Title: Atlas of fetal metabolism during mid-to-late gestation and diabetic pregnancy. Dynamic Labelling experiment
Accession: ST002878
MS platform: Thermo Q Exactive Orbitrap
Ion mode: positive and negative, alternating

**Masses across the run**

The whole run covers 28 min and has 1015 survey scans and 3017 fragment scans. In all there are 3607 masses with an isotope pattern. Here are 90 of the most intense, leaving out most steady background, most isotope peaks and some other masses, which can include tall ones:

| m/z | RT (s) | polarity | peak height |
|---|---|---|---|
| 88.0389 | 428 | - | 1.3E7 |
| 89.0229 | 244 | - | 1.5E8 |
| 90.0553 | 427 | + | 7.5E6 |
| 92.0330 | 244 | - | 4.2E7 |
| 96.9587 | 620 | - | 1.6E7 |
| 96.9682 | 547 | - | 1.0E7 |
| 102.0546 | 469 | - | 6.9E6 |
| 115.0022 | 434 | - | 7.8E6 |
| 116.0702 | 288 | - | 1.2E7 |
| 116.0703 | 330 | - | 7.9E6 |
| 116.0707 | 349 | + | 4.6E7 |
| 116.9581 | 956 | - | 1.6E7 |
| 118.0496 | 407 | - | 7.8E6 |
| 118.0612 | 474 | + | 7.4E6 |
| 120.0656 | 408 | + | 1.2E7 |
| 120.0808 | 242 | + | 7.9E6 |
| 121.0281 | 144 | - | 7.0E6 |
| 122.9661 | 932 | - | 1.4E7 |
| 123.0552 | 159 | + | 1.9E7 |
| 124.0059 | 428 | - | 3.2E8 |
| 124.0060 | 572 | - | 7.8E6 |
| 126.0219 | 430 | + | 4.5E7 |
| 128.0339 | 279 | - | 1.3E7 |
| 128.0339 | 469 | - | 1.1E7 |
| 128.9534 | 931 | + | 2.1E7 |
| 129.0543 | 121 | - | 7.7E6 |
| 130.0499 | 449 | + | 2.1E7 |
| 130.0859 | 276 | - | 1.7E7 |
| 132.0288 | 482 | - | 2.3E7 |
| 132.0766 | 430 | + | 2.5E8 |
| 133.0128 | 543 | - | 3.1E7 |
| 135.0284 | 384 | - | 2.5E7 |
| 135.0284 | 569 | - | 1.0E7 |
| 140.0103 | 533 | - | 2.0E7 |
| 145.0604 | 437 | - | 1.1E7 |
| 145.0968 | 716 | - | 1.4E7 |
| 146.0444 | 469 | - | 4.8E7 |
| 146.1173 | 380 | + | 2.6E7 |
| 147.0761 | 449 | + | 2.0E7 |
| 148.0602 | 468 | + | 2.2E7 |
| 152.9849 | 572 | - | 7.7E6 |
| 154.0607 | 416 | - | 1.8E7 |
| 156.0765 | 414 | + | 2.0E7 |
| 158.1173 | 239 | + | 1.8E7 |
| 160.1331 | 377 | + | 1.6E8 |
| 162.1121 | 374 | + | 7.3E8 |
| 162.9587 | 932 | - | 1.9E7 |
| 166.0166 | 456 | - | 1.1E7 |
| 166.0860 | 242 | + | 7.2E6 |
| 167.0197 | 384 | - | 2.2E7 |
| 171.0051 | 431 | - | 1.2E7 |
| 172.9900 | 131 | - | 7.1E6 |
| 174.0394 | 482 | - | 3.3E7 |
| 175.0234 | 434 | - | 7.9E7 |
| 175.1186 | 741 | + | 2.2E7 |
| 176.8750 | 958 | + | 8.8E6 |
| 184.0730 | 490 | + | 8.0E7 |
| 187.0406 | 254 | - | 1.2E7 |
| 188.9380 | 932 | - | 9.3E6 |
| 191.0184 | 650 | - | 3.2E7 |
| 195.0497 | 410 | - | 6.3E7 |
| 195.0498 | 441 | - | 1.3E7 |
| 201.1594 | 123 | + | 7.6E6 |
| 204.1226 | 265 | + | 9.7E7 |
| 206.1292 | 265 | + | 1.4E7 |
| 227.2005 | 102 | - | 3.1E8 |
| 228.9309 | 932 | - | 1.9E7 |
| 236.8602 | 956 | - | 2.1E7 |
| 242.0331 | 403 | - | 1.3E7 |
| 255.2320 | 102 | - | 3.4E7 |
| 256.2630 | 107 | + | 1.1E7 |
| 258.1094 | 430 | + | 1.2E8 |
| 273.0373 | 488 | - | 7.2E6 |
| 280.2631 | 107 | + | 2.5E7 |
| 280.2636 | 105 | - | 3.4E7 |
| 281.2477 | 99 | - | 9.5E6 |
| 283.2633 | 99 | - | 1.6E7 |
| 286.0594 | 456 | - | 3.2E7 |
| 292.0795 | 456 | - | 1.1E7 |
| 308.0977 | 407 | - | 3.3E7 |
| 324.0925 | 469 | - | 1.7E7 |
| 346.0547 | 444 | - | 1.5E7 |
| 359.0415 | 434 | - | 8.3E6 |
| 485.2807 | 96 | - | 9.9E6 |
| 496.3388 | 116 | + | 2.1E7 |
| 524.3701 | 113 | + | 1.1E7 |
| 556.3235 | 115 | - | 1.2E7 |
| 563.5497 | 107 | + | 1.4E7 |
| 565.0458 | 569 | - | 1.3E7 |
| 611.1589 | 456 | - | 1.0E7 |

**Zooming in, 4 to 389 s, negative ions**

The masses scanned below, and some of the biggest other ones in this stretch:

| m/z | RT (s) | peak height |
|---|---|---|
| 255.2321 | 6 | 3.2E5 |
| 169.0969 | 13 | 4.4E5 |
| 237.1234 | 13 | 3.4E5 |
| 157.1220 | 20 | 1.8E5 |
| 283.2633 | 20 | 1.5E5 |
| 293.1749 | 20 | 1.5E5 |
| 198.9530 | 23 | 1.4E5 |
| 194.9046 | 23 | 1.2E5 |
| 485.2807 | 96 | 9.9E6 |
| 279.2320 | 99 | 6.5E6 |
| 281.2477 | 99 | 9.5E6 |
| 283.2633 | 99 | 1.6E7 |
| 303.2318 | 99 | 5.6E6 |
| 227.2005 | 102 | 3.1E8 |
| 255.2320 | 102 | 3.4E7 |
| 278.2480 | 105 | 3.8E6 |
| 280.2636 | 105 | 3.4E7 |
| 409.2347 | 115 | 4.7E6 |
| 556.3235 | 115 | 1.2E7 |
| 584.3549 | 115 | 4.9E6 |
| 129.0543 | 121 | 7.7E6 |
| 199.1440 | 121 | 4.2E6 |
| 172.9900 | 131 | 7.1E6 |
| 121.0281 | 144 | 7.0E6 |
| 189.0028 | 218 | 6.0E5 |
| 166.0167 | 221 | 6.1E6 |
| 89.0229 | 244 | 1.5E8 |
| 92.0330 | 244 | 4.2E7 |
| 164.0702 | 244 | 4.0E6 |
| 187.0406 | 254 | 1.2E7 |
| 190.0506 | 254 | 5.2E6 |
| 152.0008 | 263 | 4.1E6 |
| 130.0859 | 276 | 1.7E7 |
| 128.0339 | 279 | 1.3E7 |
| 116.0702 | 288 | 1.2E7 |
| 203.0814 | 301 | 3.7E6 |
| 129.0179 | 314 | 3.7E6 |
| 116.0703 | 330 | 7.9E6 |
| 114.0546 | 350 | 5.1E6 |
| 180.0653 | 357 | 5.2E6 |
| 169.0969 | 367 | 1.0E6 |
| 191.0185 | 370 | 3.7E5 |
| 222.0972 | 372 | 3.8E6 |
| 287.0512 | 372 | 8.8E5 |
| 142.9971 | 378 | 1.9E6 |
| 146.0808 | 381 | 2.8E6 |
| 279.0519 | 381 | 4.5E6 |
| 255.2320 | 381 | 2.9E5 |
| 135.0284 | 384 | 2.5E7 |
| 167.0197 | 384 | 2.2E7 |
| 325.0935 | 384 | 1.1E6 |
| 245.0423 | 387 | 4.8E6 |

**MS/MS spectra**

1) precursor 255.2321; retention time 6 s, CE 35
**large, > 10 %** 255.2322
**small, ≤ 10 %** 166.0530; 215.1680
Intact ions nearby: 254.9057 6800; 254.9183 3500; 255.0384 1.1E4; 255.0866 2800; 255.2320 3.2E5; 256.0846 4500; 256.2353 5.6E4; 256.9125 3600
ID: The ion is C16H31O2-. A better scan would help confirm this.

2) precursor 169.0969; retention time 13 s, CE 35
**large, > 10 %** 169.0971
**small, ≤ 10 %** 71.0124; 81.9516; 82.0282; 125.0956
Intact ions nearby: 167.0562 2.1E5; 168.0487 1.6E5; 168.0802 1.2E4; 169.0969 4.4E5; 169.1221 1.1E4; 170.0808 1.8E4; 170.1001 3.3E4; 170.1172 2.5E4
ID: The ion is C8H13N2O2-. A better scan would help confirm this.

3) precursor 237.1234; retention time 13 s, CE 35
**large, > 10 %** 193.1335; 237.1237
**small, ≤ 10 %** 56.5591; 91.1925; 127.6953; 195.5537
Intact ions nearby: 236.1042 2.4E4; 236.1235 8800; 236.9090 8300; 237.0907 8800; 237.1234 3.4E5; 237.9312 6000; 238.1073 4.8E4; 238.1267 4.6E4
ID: Ion formula probably C12H17N2O3-. A better scan would help confirm this. (p = 0.69).
Peak assignments:
- 237.1237: C12H17N2O3- (precursor)
- 193.1335: C11H17N2O- loss of CO2

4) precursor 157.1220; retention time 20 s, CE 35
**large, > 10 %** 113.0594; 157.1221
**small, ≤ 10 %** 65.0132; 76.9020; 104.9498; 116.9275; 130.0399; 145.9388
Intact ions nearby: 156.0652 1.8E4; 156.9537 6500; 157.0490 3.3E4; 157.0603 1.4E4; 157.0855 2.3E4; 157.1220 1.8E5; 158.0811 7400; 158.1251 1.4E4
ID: Ion formula probably C9H17O2-. A better scan would help confirm this.

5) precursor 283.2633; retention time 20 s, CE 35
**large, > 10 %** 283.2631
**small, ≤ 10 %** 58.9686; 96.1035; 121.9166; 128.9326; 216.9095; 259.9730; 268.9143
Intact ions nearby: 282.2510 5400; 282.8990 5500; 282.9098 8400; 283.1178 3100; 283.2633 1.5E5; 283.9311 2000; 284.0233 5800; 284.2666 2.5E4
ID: Ion formula probably C18H35O2-.

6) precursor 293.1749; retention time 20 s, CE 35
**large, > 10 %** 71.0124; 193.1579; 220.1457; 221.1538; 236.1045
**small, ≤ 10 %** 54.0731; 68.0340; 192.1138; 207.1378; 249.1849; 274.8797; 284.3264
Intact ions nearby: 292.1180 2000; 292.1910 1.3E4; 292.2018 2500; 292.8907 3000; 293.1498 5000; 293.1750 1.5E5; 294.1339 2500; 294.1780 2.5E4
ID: Likely CC(C)(C)C1=CC(O)(CCC(=O)O)C=C(C(C)(C)C)C1=O or a close isomer (C17H26O4, [M-H]-). (p = 0.81). Class: Prenol lipids.
Ranked candidates for C17H26O4 [M-H]-:
- CC(C)(C)C1=CC(O)(CCC(=O)O)C=C(C(C)(C)C)C1=O 0.43
- something else 0.57
Peak assignments:
- 249.1849: C16H25O2- loss of CO2
- 236.1045: C13H16O4-•
- 221.1538: C14H21O2- loss of C3H4O2
- 220.1457: C14H20O2-•
- 207.1378: C13H19O2- loss of C4H6O2

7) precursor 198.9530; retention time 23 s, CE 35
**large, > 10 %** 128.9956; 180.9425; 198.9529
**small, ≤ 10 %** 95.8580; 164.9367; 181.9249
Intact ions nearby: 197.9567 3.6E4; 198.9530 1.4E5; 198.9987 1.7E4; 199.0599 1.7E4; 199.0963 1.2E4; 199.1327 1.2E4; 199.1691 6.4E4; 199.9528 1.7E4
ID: Reads as inorganic or metal-containing ion. (p = 0.65)

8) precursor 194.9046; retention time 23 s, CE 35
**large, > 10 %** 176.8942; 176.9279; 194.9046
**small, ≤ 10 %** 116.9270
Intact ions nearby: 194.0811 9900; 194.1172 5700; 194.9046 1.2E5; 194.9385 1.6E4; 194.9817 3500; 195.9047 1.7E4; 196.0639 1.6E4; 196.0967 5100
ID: Reads as inorganic or metal-containing ion. (p = 0.80)

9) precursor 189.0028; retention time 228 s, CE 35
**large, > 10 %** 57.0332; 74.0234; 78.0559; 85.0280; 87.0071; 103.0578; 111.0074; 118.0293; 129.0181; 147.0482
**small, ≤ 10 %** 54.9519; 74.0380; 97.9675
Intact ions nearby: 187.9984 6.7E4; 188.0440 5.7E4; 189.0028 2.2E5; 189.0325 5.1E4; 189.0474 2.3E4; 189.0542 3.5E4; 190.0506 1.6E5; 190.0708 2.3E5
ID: Ion formula probably C6H5O7-.

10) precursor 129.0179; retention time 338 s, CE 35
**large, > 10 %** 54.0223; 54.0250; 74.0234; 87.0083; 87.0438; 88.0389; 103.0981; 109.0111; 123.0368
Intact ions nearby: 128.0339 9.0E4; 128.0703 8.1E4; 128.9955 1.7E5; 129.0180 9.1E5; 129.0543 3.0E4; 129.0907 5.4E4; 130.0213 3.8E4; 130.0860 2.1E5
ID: Losses from the precursor: HF to 109.0111, C2H2O to 87.0083. Small ions: 87.0083 C3H3O3-.

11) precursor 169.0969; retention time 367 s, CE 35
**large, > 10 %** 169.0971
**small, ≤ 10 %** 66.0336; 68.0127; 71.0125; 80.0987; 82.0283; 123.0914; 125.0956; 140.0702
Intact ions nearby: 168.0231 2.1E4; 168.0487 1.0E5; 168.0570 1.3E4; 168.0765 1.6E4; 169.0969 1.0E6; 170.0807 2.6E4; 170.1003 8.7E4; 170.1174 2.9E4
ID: Ion formula probably C8H13N2O2-. The call may need more than this one scan.

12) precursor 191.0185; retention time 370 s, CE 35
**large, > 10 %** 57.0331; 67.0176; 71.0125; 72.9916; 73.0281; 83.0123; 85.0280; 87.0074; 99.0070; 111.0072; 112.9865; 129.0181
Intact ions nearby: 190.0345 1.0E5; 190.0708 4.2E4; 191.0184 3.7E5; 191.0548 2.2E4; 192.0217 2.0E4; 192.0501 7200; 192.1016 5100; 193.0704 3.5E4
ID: The ion is C6H7O7-. A better scan would help confirm this.

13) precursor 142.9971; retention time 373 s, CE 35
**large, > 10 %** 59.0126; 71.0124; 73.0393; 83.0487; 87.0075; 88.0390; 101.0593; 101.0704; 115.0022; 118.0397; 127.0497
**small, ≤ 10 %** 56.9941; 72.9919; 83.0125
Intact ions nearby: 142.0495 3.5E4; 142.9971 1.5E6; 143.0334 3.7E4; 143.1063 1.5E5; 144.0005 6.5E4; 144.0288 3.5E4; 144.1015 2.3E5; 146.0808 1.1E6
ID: The ion is C5H3O5-. A better scan would help confirm this. Much of the strong signal is not assigned to this ion.

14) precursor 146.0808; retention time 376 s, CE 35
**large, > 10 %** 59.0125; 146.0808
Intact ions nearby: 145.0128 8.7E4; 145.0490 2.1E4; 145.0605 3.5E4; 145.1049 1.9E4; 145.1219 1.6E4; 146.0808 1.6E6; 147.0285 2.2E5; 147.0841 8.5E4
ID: The ion is C6H12NO3-. A better scan would help confirm this.

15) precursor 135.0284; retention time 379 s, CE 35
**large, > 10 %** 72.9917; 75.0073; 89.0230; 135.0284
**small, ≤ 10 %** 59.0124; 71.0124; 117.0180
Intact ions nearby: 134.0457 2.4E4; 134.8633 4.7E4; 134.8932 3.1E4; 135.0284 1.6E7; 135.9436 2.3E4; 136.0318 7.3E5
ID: The ion is C4H7O5-.

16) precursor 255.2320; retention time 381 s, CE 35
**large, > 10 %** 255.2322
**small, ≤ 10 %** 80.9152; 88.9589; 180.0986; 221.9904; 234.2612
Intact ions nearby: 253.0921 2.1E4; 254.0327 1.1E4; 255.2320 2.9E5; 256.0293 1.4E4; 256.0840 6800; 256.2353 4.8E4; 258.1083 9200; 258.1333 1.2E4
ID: Ion formula probably C16H31O2-.

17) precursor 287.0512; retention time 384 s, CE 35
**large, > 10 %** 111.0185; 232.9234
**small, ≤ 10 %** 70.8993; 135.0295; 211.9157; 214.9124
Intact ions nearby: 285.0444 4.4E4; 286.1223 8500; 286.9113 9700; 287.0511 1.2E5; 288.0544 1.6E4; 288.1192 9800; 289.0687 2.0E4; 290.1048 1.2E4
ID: Ion formula probably C10H11N2O8-. A better scan would help confirm this.

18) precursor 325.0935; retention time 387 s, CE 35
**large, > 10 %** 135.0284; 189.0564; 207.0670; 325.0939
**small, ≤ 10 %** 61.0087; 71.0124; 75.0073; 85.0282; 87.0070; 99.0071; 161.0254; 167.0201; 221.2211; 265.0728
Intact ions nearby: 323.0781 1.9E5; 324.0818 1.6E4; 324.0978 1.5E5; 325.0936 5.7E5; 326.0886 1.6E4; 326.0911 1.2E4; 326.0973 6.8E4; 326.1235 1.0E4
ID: Ranked ion formulas (unconfirmed): C16H13N4O4- 0.61. Top candidate: [M-H]- of C16H14N4O4. Assuming C16H13N4O4-: fragment formulas: 265.0728 C14H9N4O2-, 189.0564 C11H9O3-, 167.0201 C5H3N4O3-, 161.0254 C9H5O3-.

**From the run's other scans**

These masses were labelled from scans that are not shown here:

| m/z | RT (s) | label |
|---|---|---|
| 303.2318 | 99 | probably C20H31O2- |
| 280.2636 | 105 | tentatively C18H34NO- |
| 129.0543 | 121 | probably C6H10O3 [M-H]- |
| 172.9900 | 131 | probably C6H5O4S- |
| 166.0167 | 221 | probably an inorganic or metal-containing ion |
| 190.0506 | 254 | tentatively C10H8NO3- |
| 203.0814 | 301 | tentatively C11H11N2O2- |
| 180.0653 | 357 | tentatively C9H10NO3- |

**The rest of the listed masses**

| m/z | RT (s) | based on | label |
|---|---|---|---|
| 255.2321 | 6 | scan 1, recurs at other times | probably C16H31O2- (perhaps background, or a peak's tail) |
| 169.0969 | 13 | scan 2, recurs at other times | probably C8H13N2O2- (perhaps background, or a peak's tail) |
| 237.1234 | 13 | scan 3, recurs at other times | tentatively C12H17N2O3- (perhaps background, or a peak's tail) |
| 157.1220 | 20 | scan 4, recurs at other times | tentatively C9H17O2- (perhaps background, or a peak's tail) |
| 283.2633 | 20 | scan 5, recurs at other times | tentatively C18H35O2- (perhaps background, or a peak's tail) |
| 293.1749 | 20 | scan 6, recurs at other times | likely CC(C)(C)C1=CC(O)(CCC(=O)O)C=C(C(C)(C)C)C1=O or an isomer, C17H26O4 [M-H]-, usually a lab contaminant (perhaps background, or a peak's tail) |
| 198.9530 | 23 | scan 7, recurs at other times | probably an inorganic or metal-containing ion (perhaps background, or a peak's tail) |
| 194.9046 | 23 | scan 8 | probably an inorganic or metal-containing ion |
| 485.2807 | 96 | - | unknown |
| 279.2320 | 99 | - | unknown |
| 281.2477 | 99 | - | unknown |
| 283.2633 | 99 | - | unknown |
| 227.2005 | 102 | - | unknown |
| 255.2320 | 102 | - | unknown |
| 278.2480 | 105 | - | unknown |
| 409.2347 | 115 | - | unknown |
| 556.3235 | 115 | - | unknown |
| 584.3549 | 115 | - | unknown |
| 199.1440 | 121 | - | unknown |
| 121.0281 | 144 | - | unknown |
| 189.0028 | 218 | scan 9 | tentatively C6H5O7- |
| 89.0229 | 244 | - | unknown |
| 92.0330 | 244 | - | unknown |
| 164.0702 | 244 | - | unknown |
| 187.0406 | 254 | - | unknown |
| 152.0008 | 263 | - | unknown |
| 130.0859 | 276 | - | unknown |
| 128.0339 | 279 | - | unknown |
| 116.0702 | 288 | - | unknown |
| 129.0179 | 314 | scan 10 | unknown |
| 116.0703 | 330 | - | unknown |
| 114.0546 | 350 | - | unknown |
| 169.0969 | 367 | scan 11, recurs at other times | tentatively C8H13N2O2- (perhaps background, or a peak's tail) |
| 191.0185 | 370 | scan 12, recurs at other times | probably C6H7O7- (perhaps background, or a peak's tail) |
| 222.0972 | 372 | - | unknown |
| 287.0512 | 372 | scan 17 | tentatively C10H11N2O8- |
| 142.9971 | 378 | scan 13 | probably C5H3O5- (the spectrum may be mixed) |
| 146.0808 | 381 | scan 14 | probably C6H12NO3- |
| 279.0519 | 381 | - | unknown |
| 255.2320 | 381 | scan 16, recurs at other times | tentatively C16H31O2- (perhaps background, or a peak's tail) |
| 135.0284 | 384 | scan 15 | probably C4H7O5- |
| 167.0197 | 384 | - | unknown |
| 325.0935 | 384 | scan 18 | unknown |
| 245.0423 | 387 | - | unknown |